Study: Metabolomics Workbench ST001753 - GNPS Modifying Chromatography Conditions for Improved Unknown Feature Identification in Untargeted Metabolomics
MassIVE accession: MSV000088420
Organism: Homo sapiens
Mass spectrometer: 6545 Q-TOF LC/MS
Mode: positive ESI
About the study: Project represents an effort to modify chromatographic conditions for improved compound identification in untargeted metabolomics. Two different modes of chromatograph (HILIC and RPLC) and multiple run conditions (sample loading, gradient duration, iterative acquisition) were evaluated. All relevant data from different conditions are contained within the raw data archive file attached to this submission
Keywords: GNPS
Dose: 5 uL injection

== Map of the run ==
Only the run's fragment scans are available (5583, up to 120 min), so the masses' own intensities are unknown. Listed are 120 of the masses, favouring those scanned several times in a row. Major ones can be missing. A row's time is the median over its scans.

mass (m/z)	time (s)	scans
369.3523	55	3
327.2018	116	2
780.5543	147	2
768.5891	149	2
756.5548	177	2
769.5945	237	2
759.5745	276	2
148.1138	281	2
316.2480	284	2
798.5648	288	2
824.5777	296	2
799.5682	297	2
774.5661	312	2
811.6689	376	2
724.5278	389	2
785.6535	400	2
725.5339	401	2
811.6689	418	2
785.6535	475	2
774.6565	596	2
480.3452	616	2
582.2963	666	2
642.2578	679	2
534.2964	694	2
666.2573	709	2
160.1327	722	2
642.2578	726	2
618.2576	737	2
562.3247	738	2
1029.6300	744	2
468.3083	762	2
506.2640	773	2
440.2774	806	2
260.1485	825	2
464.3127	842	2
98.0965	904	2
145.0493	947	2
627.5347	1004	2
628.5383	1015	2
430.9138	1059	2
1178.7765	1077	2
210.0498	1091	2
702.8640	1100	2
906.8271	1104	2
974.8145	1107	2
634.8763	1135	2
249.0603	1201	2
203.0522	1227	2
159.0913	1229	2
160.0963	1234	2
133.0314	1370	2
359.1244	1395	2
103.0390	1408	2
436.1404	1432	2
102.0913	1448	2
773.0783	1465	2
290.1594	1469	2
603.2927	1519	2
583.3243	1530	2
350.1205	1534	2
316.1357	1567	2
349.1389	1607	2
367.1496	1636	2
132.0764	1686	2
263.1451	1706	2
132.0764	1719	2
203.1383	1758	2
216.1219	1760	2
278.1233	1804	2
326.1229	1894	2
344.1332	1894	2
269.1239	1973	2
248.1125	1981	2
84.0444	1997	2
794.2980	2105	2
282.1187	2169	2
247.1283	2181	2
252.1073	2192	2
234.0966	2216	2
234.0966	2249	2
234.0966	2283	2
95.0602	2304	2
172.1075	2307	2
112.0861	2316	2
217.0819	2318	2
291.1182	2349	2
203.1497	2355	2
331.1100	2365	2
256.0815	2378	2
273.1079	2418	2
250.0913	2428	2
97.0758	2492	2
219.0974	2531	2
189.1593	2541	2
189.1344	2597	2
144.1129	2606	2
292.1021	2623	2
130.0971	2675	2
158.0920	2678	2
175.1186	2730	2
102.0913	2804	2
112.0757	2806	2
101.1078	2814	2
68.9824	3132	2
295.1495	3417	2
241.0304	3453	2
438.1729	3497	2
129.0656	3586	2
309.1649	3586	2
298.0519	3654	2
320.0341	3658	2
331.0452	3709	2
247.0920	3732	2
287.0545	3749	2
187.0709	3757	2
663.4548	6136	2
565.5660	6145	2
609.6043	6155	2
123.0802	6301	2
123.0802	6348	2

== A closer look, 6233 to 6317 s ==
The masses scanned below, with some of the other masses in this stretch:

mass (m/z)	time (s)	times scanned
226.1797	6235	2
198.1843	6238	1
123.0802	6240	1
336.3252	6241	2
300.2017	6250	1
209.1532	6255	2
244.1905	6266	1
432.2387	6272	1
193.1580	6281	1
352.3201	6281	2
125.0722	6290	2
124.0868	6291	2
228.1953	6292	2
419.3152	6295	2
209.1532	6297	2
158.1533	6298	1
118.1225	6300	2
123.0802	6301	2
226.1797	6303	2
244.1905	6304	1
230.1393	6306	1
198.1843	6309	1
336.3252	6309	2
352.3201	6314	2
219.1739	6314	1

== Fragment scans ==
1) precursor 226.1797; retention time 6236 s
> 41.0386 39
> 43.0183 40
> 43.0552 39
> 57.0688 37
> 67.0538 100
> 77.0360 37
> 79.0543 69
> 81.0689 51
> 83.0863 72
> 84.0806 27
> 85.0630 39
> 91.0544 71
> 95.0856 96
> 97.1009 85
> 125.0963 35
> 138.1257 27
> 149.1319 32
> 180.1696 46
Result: Ion formula C13H24NO2+; adduct and structure open. Estimated probability 0.99.
Annotated peaks:
  41.0386: C3H5+
  43.0183: C2H3O+
  67.0538: C5H7+
  79.0543: C6H7+
  81.0689: C6H9+
  83.0863: C6H11+
  84.0806: C5H10N+
  91.0544: C7H7+
  95.0856: C7H11+
  97.1009: C7H13+
  125.0963: C8H13O+
  149.1319: C11H17+ (loss of C2H7NO2)

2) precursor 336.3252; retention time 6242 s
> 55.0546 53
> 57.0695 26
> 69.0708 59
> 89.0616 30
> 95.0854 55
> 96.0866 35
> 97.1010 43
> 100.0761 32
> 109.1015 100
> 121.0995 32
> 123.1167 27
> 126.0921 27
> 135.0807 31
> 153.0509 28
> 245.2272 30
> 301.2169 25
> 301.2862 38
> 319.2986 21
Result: Ion formula C22H42NO+; adduct and structure open. Estimated probability 0.93.
Annotated peaks:
  55.0546: C4H7+
  57.0695: C4H9+
  69.0708: C5H9+
  95.0854: C7H11+
  97.1010: C7H13+
  100.0761: C5H10NO+
  109.1015: C8H13+
  123.1167: C9H15+
  126.0921: C7H12NO+
  135.0807: C9H11O+
  319.2986: C22H39O+ (loss of NH3)

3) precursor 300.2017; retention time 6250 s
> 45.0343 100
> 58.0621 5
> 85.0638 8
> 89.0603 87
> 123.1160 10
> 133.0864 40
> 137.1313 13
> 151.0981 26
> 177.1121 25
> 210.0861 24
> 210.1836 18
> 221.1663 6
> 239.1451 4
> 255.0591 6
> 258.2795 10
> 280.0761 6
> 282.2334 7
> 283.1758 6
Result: Ion formula C12H30NO7+; adduct and structure open. Estimated probability 0.91.
Annotated peaks:
  45.0343: C2H5O+
  85.0638: C5H9O+
  89.0603: C4H9O2+
  123.1160: C9H15+
  133.0864: C6H13O3+
  151.0981: C9H13NO+•
  283.1758: C12H27O7+ (loss of NH3)

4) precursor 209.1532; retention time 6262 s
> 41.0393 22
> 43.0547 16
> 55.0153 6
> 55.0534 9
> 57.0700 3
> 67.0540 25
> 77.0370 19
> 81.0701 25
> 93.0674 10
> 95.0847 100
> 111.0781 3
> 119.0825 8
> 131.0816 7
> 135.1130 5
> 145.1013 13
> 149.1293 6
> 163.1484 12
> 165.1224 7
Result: Ion formula C13H21O2+; adduct and structure open. Estimated probability 0.99.
Annotated peaks:
  41.0393: C3H5+
  43.0547: C3H7+
  55.0534: C4H7+
  67.0540: C5H7+
  81.0701: C6H9+
  95.0847: C7H11+
  145.1013: C11H13+
  163.1484: C12H19+ (loss of CH2O2)

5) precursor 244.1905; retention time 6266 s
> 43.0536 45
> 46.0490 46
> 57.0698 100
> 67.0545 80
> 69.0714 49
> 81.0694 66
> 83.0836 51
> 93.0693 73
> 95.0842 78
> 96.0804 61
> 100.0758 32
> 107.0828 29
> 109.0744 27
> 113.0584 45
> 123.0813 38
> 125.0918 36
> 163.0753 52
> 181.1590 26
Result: Ion formula C13H26NO3+; adduct and structure open. Estimated probability 0.98.
Annotated peaks:
  43.0536: C3H7+
  57.0698: C4H9+
  67.0545: C5H7+
  81.0694: C6H9+
  93.0693: C7H9+
  96.0804: C6H10N+
  100.0758: C5H10NO+
  181.1590: C12H21O+ (loss of CH5NO2)

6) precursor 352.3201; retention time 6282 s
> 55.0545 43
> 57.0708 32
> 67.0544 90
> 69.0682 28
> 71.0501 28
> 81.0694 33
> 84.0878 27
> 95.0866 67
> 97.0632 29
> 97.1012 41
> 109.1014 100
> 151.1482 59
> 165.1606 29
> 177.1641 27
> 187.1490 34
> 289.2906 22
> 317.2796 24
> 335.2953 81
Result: Ion formula C22H42NO2+; adduct and structure open. Estimated probability 0.91.
Annotated peaks:
  55.0545: C4H7+
  57.0708: C4H9+
  67.0544: C5H7+
  81.0694: C6H9+
  97.1012: C7H13+
  109.1014: C8H13+
  151.1482: C11H19+
  177.1641: C13H21+
  187.1490: C14H19+
  335.2953: C22H39O2+ (loss of NH3)

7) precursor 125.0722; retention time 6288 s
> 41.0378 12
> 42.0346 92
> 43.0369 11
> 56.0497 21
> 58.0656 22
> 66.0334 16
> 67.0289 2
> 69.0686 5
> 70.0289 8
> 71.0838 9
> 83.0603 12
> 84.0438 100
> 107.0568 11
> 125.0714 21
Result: Ion formula C6H9N2O+; adduct and structure open. Estimated probability 0.91.
Annotated peaks:
  41.0378: C3H5+ (loss of C3H4N2O)
  42.0346: C2H4N+ (loss of C4H5NO)
  56.0497: C3H6N+ (loss of C3H3NO)
  58.0656: C3H8N+ (loss of C3HNO)
  66.0334: C4H4N+ (loss of C2H5NO)
  70.0289: C3H4NO+ (loss of C3H5N)
  83.0603: C4H7N2+ (loss of C2H2O)
  84.0438: C4H6NO+ (loss of C2H3N)
  125.0714: C6H9N2O+ (precursor)

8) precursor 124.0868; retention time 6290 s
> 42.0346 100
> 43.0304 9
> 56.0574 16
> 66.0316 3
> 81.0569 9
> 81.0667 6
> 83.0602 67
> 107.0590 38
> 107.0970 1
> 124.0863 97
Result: Ion formula C6H10N3+; adduct and structure open. Estimated probability 1.00.
Annotated peaks:
  42.0346: C2H4N+ (loss of C4H6N2)
  83.0602: C4H7N2+ (loss of C2H3N)
  124.0863: C6H10N3+ (precursor)

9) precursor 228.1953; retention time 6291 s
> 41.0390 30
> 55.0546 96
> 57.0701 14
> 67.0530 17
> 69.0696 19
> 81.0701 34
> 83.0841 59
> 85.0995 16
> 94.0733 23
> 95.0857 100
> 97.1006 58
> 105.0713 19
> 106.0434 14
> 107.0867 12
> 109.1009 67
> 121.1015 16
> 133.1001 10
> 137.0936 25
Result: Ion formula C13H26NO2+; adduct and structure open. Estimated probability 0.98.
Annotated peaks:
  41.0390: C3H5+
  55.0546: C4H7+
  57.0701: C4H9+
  69.0696: C5H9+
  81.0701: C6H9+
  95.0857: C7H11+
  97.1006: C7H13+
  109.1009: C8H13+
  121.1015: C9H13+
  133.1001: C10H13+

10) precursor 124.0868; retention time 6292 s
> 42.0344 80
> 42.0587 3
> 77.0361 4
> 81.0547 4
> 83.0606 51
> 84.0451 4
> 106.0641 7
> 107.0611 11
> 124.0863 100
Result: Ion formula C6H10N3+; adduct and structure open. Estimated probability 1.00.
Annotated peaks:
  42.0344: C2H4N+ (loss of C4H6N2)
  83.0606: C4H7N2+ (loss of C2H3N)
  107.0611: C6H7N2+ (loss of NH3)
  124.0863: C6H10N3+ (precursor)

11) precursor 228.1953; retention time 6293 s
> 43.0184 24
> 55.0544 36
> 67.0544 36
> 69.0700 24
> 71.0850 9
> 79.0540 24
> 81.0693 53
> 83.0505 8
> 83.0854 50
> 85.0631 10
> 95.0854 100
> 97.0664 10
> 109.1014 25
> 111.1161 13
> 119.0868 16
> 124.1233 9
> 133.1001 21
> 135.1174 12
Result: Ion formula C13H26NO2+; adduct and structure open. Estimated probability 1.00.
Annotated peaks:
  43.0184: C2H3O+
  55.0544: C4H7+
  67.0544: C5H7+
  69.0700: C5H9+
  71.0850: C5H11+
  79.0540: C6H7+
  81.0693: C6H9+
  83.0854: C6H11+
  95.0854: C7H11+
  109.1014: C8H13+
  111.1161: C8H15+
  133.1001: C10H13+
  135.1174: C10H15+

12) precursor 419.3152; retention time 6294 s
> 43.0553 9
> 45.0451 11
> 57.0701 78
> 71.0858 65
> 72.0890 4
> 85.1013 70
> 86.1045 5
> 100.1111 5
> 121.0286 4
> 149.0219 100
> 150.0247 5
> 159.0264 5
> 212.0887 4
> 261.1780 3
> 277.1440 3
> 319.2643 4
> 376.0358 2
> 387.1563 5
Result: Diisononyl phthalate, C26H42O4, [M+H]+, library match (level 2). SMILES C(CCCCOC(=O)c1ccccc1C(=O)OCCCCCCC(C)C)CC(C)C Regioisomers cannot be ruled out by MS2.
Annotated peaks:
  57.0701: C4H9+
  71.0858: C5H11+
  85.1013: C6H13+
  121.0286: C7H5O2+

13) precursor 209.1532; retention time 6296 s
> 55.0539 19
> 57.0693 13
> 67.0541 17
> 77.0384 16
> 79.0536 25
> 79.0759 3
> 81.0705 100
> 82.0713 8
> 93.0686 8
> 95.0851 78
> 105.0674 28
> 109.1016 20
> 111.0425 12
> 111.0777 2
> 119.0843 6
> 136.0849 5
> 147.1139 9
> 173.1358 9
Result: Ion formula C13H21O2+; adduct and structure open. Estimated probability 1.00.
Annotated peaks:
  55.0539: C4H7+
  57.0693: C4H9+
  67.0541: C5H7+
  77.0384: C6H5+
  79.0536: C6H7+
  81.0705: C6H9+
  95.0851: C7H11+
  109.1016: C8H13+

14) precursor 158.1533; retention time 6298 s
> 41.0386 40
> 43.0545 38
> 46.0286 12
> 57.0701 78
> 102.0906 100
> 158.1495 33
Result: Likely formula C9H19NO ([M+H]+, ion C9H20NO+). Estimated probability 0.96. Likely class: Carboxylic acids and derivatives.
Annotated peaks:
  41.0386: C3H5+
  43.0545: C3H7+
  46.0286: CH4NO+
  57.0701: C4H9+
  102.0906: C5H12NO+ (loss of C4H8)

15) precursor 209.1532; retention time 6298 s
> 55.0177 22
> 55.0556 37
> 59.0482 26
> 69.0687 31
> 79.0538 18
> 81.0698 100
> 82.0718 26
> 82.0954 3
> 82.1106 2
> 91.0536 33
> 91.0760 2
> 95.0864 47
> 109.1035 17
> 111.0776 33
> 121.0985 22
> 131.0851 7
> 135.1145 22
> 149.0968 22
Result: Ion formula C13H21O2+; adduct and structure open. Estimated probability 0.99.
Annotated peaks:
  55.0177: C3H3O+
  59.0482: C3H7O+
  79.0538: C6H7+
  81.0698: C6H9+
  91.0536: C7H7+
  95.0864: C7H11+
  131.0851: C10H11+
  149.0968: C10H13O+ (loss of C3H8O)
Possible structures for C13H20O2 [M+H]+ (probability):
  Carvyl propionate, C=C(C)C1CC=C(C)C(OC(=O)CC)C1 8%
  Isobornyl acrylate, C=CC(=O)OC1CC2CCC1(C)C2(C)C 5%
  (5alpha,8beta,9beta)-5,9-Epoxy-3,6-megastigmadien-8-ol, CC1OC2(C)C=CCC(C)(C)C2=CC1O 4%
  something else 83%

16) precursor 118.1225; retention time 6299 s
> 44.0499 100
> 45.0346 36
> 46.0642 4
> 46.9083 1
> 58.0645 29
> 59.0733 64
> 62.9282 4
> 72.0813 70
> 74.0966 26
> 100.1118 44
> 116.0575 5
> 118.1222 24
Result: [M+H]+ of N,N-Diethylethanolamine (C6H15NO); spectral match. CCN(CC)CCO.
Annotated peaks:
  44.0499: C2H6N+ (loss of C4H10O)
  46.0642: C2H8N+ (loss of C4H8O)
  58.0645: C3H8N+ (loss of C3H8O)
  72.0813: C4H10N+ (loss of C2H6O)
  74.0966: C4H12N+ (loss of C2H4O)
  100.1118: C6H14N+ (loss of H2O)
  118.1222: C6H16NO+ (precursor)

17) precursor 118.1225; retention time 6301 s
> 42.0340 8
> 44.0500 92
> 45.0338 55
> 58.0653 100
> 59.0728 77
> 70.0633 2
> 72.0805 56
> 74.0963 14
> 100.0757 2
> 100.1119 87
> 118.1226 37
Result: Formula C6H15NO, ion [M+H]+. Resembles N,N-Diethylethanolamine (CCN(CC)CCO) but not peak for peak; possibly an isomer.
Annotated peaks:
  44.0500: C2H6N+ (loss of C4H10O)
  45.0338: C2H5O+ (loss of C4H11N)
  58.0653: C3H8N+ (loss of C3H8O)
  72.0805: C4H10N+ (loss of C2H6O)
  74.0963: C4H12N+ (loss of C2H4O)
  100.1119: C6H14N+ (loss of H2O)
  118.1226: C6H16NO+ (precursor)

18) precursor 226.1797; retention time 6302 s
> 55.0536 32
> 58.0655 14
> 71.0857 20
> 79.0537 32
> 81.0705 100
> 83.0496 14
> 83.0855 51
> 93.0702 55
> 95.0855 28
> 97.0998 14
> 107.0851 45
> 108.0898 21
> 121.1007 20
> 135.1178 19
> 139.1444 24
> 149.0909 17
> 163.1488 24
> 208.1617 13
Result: Ion formula C13H24NO2+; adduct and structure open. Estimated probability 1.00.
Annotated peaks:
  55.0536: C4H7+
  58.0655: C3H8N+
  71.0857: C5H11+
  79.0537: C6H7+
  81.0705: C6H9+
  83.0496: C5H7O+
  83.0855: C6H11+
  93.0702: C7H9+
  95.0855: C7H11+
  107.0851: C8H11+
  121.1007: C9H13+
  163.1488: C12H19+ (loss of CH5NO2)

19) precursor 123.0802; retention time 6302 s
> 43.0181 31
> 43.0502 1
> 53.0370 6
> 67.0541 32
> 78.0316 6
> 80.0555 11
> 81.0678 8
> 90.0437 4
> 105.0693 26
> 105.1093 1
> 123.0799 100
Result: Ion formula C8H11O+; adduct and structure open. Estimated probability 0.97.
Annotated peaks:
  43.0181: C2H3O+ (loss of C6H8)
  67.0541: C5H7+ (loss of C3H4O)
  105.0693: C8H9+ (loss of H2O)
  123.0799: C8H11O+ (precursor)
Possible structures for C8H10O [M+H]+ (probability):
  tetracyclo[3.3.0.02,8.04,6]octan-3-ol, OC1C2C3CC4C1C4C32 12%
  3-cyclopent-3-en-1-ylpropa-1,2-dien-1-ol, OC=C=CC1CC=CC1 6%
  octa-3,6,7-trien-2-one, C=C=CCC=CC(C)=O 3%
  something else 79%

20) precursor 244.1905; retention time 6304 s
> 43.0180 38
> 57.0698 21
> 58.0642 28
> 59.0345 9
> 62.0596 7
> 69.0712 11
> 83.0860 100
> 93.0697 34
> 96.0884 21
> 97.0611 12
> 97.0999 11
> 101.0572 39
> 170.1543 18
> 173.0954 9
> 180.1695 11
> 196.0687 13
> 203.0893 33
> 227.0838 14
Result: Ion formula C13H26NO3+; adduct and structure open. Estimated probability 0.98.
Annotated peaks:
  43.0180: C2H3O+
  57.0698: C4H9+
  58.0642: C3H8N+
  62.0596: C2H8NO+
  83.0860: C6H11+
  93.0697: C7H9+
  170.1543: C10H20NO+ (loss of C3H6O2)

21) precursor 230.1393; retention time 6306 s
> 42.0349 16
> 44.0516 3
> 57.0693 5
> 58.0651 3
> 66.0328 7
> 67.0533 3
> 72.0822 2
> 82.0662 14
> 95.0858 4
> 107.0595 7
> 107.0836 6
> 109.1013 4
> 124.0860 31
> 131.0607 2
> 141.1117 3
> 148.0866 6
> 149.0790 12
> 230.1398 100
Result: Tentative composition C12H16N5+. Estimated probability 0.67.
Annotated peaks:
  57.0693: C4H9+
  58.0651: C3H8N+
  66.0328: C4H4N+
  67.0533: C5H7+
  95.0858: C7H11+
  107.0595: C6H7N2+
  109.1013: C8H13+
  124.0860: C6H10N3+
  131.0607: C8H7N2+ (loss of C4H9N3)
  148.0866: C8H10N3+ (loss of C4H6N2)
  230.1398: C12H16N5+ (precursor)

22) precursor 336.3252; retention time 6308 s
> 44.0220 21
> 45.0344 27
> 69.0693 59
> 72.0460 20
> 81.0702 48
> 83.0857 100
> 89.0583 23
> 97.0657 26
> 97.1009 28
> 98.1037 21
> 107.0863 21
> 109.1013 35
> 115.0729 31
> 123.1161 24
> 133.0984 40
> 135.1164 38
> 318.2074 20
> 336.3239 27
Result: Ion formula C22H42NO+; adduct and structure open. Estimated probability 0.97.
Annotated peaks:
  45.0344: C2H5O+
  69.0693: C5H9+
  81.0702: C6H9+
  83.0857: C6H11+
  97.0657: C6H9O+
  97.1009: C7H13+
  107.0863: C8H11+
  109.1013: C8H13+
  123.1161: C9H15+
  135.1164: C10H15+
  336.3239: C22H42NO+ (precursor)

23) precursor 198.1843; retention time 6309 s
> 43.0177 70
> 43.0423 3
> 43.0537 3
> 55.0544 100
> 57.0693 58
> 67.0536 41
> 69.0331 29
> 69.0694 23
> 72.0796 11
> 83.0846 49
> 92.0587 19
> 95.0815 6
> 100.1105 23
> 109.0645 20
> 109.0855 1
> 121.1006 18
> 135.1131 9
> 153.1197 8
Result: Ion formula C12H24NO+; adduct and structure open. Estimated probability 0.95.
Annotated peaks:
  43.0177: C2H3O+
  55.0544: C4H7+
  57.0693: C4H9+
  67.0536: C5H7+
  69.0331: C4H5O+
  69.0694: C5H9+
  83.0846: C6H11+
  121.1006: C9H13+

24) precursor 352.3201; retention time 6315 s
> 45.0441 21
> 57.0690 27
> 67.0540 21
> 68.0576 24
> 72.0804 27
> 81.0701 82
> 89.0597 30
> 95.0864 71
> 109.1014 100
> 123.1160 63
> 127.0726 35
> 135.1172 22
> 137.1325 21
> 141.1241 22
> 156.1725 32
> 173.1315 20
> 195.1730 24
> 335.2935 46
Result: Tentative composition C22H42NO2+. Estimated probability 0.80.
Annotated peaks:
  57.0690: C4H9+
  67.0540: C5H7+
  72.0804: C4H10N+
  81.0701: C6H9+
  95.0864: C7H11+
  109.1014: C8H13+
  123.1160: C9H15+
  135.1172: C10H15+
  137.1325: C10H17+
  173.1315: C13H17+
  195.1730: C13H23O+
  335.2935: C22H39O2+ (loss of NH3)

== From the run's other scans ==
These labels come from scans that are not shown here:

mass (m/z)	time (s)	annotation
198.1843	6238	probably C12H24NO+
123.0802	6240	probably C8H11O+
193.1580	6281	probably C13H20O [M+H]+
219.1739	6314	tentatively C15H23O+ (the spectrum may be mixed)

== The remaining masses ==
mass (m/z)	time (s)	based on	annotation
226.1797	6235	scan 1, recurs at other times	C13H24NO2+ (perhaps background, or a peak's tail)
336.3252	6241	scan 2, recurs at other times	C22H42NO+ (perhaps background, or a peak's tail)
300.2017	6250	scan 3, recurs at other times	C12H30NO7+ (perhaps background, or a peak's tail)
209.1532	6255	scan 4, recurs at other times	C13H21O2+ (perhaps background, or a peak's tail)
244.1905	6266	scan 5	C13H26NO3+
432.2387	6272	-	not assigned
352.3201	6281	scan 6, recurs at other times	C22H42NO2+ (perhaps background, or a peak's tail)
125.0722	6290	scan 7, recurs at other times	C6H9N2O+ (perhaps background, or a peak's tail)
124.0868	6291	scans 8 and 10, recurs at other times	C6H10N3+ (perhaps background, or a peak's tail)
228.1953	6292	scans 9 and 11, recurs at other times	C13H26NO2+ (perhaps background, or a peak's tail)
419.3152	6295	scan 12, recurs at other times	putatively Diisononyl phthalate or an isomer, C26H42O4 [M+H]+, usually a lab contaminant (perhaps background, or a peak's tail)
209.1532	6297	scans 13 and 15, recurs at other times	C13H21O2+ (perhaps background, or a peak's tail)
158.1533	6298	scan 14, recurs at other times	probably C9H19NO [M+H]+ (perhaps background, or a peak's tail)
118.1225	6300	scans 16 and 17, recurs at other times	putatively N,N-Diethylethanolamine, C6H15NO [M+H]+, usually a lab contaminant (perhaps background, or a peak's tail)
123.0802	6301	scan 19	C8H11O+
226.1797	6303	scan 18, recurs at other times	C13H24NO2+ (perhaps background, or a peak's tail)
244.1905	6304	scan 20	C13H26NO3+
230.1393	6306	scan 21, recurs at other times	tentatively C12H16N5+ (perhaps background, or a peak's tail)
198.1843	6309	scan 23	C12H24NO+
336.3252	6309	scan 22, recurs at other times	C22H42NO+ (perhaps background, or a peak's tail)
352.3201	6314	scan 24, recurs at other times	tentatively C22H42NO2+ (perhaps background, or a peak's tail)